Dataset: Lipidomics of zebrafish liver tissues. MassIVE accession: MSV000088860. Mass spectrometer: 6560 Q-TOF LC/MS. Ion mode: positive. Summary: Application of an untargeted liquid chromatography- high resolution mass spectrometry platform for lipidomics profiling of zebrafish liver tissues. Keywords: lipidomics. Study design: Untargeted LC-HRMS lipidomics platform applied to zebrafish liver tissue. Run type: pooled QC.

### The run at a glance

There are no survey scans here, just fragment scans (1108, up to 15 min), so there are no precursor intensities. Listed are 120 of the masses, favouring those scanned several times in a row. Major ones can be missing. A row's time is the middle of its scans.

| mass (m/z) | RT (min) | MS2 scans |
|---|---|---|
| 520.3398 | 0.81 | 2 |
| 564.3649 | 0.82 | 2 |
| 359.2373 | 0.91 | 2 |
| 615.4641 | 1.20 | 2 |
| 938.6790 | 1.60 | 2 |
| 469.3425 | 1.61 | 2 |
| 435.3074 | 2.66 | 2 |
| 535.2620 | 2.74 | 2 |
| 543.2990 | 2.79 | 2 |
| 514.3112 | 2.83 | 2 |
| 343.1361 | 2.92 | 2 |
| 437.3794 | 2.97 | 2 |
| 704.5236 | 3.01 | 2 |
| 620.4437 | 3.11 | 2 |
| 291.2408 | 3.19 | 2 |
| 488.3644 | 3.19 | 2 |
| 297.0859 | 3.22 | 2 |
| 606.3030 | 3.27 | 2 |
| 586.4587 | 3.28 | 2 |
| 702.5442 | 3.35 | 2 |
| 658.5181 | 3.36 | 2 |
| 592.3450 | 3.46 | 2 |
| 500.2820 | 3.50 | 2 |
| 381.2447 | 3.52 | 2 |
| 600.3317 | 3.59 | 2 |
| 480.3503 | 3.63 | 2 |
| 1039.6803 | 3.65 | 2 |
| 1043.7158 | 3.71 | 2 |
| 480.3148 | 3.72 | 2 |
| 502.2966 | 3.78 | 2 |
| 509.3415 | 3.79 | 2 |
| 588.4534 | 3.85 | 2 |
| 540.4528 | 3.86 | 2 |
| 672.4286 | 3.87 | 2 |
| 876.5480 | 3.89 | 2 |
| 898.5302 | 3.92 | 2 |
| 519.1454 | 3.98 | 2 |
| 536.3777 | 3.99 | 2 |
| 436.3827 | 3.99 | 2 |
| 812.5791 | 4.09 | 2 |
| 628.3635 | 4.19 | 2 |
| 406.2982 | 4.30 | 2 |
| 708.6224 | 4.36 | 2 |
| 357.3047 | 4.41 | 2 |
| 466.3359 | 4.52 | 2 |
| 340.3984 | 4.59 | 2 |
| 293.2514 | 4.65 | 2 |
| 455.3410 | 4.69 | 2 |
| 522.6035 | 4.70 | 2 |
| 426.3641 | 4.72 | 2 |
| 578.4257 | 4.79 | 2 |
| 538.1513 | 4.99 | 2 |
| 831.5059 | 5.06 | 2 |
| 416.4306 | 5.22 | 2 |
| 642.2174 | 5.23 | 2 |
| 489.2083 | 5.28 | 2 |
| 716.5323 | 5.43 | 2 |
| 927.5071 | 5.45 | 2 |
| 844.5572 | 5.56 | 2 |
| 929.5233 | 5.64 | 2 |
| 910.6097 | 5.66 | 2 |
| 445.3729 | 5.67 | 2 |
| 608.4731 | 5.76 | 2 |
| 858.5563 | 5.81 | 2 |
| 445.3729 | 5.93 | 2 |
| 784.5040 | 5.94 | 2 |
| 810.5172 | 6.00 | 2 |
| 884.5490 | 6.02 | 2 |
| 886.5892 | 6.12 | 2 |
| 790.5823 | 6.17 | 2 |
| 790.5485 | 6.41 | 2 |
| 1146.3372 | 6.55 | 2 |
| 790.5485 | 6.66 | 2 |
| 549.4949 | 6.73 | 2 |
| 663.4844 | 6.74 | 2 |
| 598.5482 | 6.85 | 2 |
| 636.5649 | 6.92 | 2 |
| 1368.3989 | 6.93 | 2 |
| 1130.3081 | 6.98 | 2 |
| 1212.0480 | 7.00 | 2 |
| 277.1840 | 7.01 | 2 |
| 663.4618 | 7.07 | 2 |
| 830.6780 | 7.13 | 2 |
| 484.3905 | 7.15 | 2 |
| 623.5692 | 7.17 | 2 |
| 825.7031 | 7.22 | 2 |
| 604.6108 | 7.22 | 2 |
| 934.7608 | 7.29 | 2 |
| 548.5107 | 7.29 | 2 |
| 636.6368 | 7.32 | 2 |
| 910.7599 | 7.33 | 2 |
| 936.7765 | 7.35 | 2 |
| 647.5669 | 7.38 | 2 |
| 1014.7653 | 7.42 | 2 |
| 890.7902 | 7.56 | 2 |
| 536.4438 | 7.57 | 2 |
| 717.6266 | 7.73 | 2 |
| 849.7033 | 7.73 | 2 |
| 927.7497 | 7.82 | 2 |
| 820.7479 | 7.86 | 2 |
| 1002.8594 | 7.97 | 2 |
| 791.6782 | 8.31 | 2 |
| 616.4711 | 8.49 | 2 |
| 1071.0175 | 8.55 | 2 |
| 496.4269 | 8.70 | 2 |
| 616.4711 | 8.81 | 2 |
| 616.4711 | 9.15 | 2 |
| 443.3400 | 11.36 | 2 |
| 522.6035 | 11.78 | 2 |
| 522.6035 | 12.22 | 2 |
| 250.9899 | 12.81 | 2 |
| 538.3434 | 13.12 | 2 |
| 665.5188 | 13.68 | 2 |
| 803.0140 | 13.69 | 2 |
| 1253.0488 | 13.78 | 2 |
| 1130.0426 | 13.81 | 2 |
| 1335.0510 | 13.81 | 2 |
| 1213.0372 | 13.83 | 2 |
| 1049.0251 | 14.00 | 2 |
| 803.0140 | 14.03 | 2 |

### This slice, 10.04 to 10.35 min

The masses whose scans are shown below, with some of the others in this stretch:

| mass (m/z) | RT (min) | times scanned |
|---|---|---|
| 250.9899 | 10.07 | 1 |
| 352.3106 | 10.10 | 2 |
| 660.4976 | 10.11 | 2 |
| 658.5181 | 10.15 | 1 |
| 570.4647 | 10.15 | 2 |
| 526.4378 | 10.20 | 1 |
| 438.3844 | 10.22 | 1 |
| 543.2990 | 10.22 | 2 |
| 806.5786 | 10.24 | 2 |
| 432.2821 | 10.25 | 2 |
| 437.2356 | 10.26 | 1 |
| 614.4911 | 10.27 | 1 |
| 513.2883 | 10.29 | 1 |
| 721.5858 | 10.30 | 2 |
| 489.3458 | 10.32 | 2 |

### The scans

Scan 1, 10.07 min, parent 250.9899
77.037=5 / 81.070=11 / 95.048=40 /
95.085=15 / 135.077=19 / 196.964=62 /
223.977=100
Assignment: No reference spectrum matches. No formula scored well. Neutral losses: HCN to 223.977.

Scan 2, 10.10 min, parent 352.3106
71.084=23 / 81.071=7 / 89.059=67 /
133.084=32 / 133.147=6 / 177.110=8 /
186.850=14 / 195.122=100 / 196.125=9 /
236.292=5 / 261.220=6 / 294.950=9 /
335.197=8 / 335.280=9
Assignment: Tentatively 2-[2-[2-(2-decoxyethoxy)ethoxy]ethoxy]ethanol, CCCCCCCCCCOCCOCCOCCOCCO or a related isomer (C18H38O5, [M+NH4]+). Estimated probability 0.53. Likely class: Organooxygen compounds. A better scan would help confirm this.
Assigned peaks:
  m/z 71.084 C5H11+
  m/z 195.122 C8H19O5+
  m/z 335.280 C18H39O5+ (NH3 lost)

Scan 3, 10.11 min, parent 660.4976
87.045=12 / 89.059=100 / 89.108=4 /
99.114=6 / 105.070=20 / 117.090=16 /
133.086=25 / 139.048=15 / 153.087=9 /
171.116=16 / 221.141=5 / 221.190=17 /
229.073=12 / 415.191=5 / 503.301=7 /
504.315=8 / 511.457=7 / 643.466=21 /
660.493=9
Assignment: Ion C32H70NO12+, likely [M+NH4]+ of C32H66O12; structure open. A better scan would help confirm this. Estimated probability 0.79.
Assigned peaks:
  m/z 89.059 C4H9O2+
  m/z 105.070 C8H9+
  m/z 117.090 C6H13O2+
  m/z 133.086 C6H13O3+
  m/z 171.116 C13H15+
  m/z 221.190 C15H25O+
  m/z 643.466 C32H67O12+ (NH3 lost)
  m/z 660.493 C32H70NO12+ (precursor)
Ranked candidates for C32H66O12 [M+NH4]+:
  CCCCCCCCCCOCCOCCOCCOCCOCCOCCOCCOCCOCCOCCOCCO, p=43%
  not listed, p=57%

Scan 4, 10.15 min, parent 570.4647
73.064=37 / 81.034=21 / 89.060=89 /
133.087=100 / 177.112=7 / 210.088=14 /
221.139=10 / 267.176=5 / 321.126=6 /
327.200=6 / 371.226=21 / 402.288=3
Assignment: Ion C29H64NO9+, likely [M+NH4]+ of C29H60O9; structure open. Estimated probability 0.93. Likely class: Organooxygen compounds.
Assigned peaks:
  m/z 73.064 C4H9O+
  m/z 81.034 C5H5O+
  m/z 89.060 C4H9O2+
  m/z 133.087 C6H13O3+
  m/z 177.112 C8H17O4+
  m/z 210.088 C11H14O4+•
  m/z 221.139 C10H21O5+
  m/z 327.200 C14H31O8+
  m/z 371.226 C16H35O9+
Ranked candidates for C29H60O9 [M+NH4]+:
  CCCCCCCCCCCC(C)OCCOCCOCCOCCOCCOCCOCCOCCO, p=26%
  CCCCCCCCCCCCCOCCOCCOCCOCCOCCOCCOCCOCCO, p=14%
  CCCCCCCCCCC(CC)OCCOCCOCCOCCOCCOCCOCCOCCO (in silico), p=4%
  CCCCCCC(CCCCCC)OCCOCCOCCOCCOCCOCCOCCOCCO (in silico), p=3%
  not listed, p=53%

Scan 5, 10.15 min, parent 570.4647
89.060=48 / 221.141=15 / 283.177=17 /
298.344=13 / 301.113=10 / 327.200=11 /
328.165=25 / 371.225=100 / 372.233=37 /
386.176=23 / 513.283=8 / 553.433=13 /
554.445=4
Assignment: Ion C29H64NO9+, likely [M+NH4]+ of C29H60O9; structure open. Estimated probability 0.90. Likely class: Organooxygen compounds. A better scan would help confirm this.
Assigned peaks:
  m/z 89.060 C4H9O2+
  m/z 221.141 C13H19NO2+•
  m/z 327.200 C14H31O8+
  m/z 371.225 C16H35O9+
  m/z 553.433 C29H61O9+ (NH3 lost)
Ranked candidates for C29H60O9 [M+NH4]+:
  CCCCCCCCCCCC(C)OCCOCCOCCOCCOCCOCCOCCOCCO, p=23%
  CCCCCCCCCCCCCOCCOCCOCCOCCOCCOCCOCCOCCO, p=13%
  CCCCCCCCCCC(CC)OCCOCCOCCOCCOCCOCCOCCOCCO (in silico), p=3%
  CCCCCCC(CCCCCC)OCCOCCOCCOCCOCCOCCOCCOCCO (in silico), p=3%
  not listed, p=58%

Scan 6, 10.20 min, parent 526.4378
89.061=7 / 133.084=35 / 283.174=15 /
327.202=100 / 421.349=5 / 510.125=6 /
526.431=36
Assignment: Ion C27H60NO8+, likely [M+NH4]+ of C27H56O8; structure open. Estimated probability 0.88. Likely class: Organooxygen compounds.
Assigned peaks:
  m/z 283.174 C12H27O7+
  m/z 327.202 C14H31O8+
  m/z 526.431 C27H60NO8+ (precursor)

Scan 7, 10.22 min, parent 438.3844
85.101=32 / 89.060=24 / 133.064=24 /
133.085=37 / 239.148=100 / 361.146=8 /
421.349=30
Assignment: Ion C23H52NO6+, likely [M+NH4]+ of C23H48O6; structure open. Estimated probability 0.84. Likely class: Organooxygen compounds.
Assigned peaks:
  m/z 85.101 C6H13+
  m/z 133.064 C9H9O+
  m/z 239.148 C10H23O6+
Ranked candidates for C23H48O6 [M+NH4]+:
  2-[2-[2-[2-(2-tridecoxyethoxy)ethoxy]ethoxy]ethoxy]ethanol, CCCCCCCCCCCCCOCCOCCOCCOCCOCCO, p=25%
  not listed, p=75%

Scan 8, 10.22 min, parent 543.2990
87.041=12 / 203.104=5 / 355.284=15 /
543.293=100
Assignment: Best ion formula, uncertain: C29H44NaO8+. This ion alone may not settle the call. Estimated probability 0.70.
Assigned peaks:
  m/z 203.104 C11H16NaO2+
  m/z 355.284 C21H39O4+
  m/z 543.293 C29H44NaO8+ (precursor)

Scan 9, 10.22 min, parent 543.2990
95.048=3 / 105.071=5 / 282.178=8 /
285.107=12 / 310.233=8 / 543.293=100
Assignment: Best ion formula, uncertain: C29H44NaO8+. This ion alone may not settle the call.

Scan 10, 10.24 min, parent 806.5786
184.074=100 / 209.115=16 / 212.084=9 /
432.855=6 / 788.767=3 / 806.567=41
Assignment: [M+H]+ of PC 38:6, C46H80NO8P (rule-based lipid annotation).
Assigned peaks:
  m/z 184.074 C5H15NO4P+
  m/z 806.567 C46H81NO8P+ (precursor)

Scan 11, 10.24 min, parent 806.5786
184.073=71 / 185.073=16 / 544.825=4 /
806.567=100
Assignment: Ion C46H81NO8P+, likely [M+H]+ of C46H80NO8P; structure open. Estimated probability 0.81. Likely class: Glycerophospholipids.
Assigned peaks:
  m/z 184.073 C5H15NO4P+
  m/z 806.567 C46H81NO8P+ (precursor)

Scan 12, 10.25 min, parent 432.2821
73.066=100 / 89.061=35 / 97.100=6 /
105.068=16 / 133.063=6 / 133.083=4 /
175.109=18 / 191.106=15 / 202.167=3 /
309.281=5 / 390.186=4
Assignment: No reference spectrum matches. No formula scored well. Small ions: 97.100 C7H13+, 73.066 C4H9O+.

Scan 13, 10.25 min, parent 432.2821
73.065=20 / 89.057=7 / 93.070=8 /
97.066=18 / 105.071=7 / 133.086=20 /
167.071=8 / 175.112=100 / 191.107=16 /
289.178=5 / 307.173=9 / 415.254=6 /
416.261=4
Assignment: Best ion formula, uncertain: C18H42NO10+. The call may need more than this one scan. Estimated probability 0.64.
Assigned peaks:
  m/z 73.065 C4H9O+
  m/z 93.070 C7H9+
  m/z 97.066 C6H9O+
  m/z 105.071 C8H9+
  m/z 133.086 C6H13O3+
  m/z 167.071 C9H11O3+
  m/z 175.112 C12H15O+
  m/z 191.107 C12H15O2+
  m/z 415.254 C18H39O10+ (NH3 lost)
Ranked candidates for C18H38O10 [M+NH4]+:
  Nonaethylene glycol, OCCOCCOCCOCCOCCOCCOCCOCCOCCO, p=41%
  not listed, p=59%

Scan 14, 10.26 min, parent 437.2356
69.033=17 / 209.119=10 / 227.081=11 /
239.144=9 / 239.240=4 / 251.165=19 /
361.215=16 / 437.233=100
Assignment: Best ion formula, uncertain: C27H33O5+. Estimated probability 0.51.
Assigned peaks:
  m/z 69.033 C4H5O+
  m/z 239.144 C17H19O+
  m/z 251.165 C15H23O3+
  m/z 361.215 C25H29O2+ (C2H4O3 lost)
  m/z 437.233 C27H33O5+ (precursor)
Ranked candidates for C27H32O5 [M+H]+:
  CC(=O)C=CC(=O)C1CC2=CC(=O)CCC2(C)C2=CCC3(C)C(CCC34CCC(=O)O4)C21, p=12%
  not listed, p=88%

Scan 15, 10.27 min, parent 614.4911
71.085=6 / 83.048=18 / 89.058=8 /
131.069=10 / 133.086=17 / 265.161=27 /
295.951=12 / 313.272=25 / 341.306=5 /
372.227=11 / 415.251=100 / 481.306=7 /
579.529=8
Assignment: Best ion formula, uncertain: C31H68NO10+. Estimated probability 0.51.
Assigned peaks:
  m/z 71.085 C5H11+
  m/z 83.048 C5H7O+
  m/z 131.069 C6H11O3+
  m/z 133.086 C6H13O3+
  m/z 313.272 C19H37O3+
  m/z 415.251 C18H39O10+
Ranked candidates for C31H64O10 [M+NH4]+:
  CCCCCCCCCCCCCOCCOCCOCCOCCOCCOCCOCCOCCOCCO, p=24%
  not listed, p=76%

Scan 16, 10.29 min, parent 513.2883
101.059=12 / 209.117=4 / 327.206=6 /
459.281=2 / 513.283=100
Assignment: Best ion formula, uncertain: C28H42NaO7+. This ion alone may not settle the call. Estimated probability 0.55.
Assigned peaks:
  m/z 101.059 C5H9O2+
  m/z 209.117 C12H17O3+
  m/z 513.283 C28H42NaO7+ (precursor)

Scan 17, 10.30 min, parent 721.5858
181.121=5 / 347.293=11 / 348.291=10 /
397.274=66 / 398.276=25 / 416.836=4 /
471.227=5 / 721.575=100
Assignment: Best ion formula, uncertain: C46H78N2O2P+. A better scan would help confirm this. Estimated probability 0.74.

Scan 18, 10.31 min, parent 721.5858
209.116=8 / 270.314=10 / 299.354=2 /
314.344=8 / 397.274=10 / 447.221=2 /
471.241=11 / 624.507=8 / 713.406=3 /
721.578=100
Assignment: Best ion formula, uncertain: C46H78N2O2P+. A better scan would help confirm this.

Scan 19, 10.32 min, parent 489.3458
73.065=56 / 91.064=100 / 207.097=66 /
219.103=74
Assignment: Best ion formula, uncertain: C26H49O8+. A better scan would help confirm this.

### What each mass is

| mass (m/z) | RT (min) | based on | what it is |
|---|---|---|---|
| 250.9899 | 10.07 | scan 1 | unassigned |
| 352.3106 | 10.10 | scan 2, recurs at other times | tentatively 2-[2-[2-(2-decoxyethoxy)ethoxy]ethoxy]ethanol or an isomer, C18H38O5 [M+NH4]+, usually a lab contaminant (perhaps background, or a peak's tail) |
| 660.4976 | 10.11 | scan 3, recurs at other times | probably C32H66O12 [M+NH4]+ (perhaps background, or a peak's tail) |
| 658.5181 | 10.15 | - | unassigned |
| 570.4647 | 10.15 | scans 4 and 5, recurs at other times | probably C29H60O9 [M+NH4]+ (perhaps background, or a peak's tail) |
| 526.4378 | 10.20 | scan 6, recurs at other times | probably C27H56O8 [M+NH4]+ (perhaps background, or a peak's tail) |
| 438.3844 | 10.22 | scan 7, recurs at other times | probably C23H48O6 [M+NH4]+ (perhaps background, or a peak's tail) |
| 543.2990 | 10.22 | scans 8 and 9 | tentatively C29H44NaO8+ |
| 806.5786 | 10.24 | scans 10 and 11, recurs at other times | PC 38:6, C46H80NO8P [M+H]+ (perhaps background, or a peak's tail) |
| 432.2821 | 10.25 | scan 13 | tentatively C18H42NO10+ |
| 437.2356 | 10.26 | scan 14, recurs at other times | tentatively C27H33O5+ (perhaps background, or a peak's tail) |
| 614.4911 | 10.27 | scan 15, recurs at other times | tentatively C31H68NO10+ (perhaps background, or a peak's tail) |
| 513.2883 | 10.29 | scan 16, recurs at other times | tentatively C28H42NaO7+ (perhaps background, or a peak's tail) |
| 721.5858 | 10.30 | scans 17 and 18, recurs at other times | tentatively C46H78N2O2P+ (perhaps background, or a peak's tail) |
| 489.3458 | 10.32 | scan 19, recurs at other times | tentatively C26H49O8+ (perhaps background, or a peak's tail) |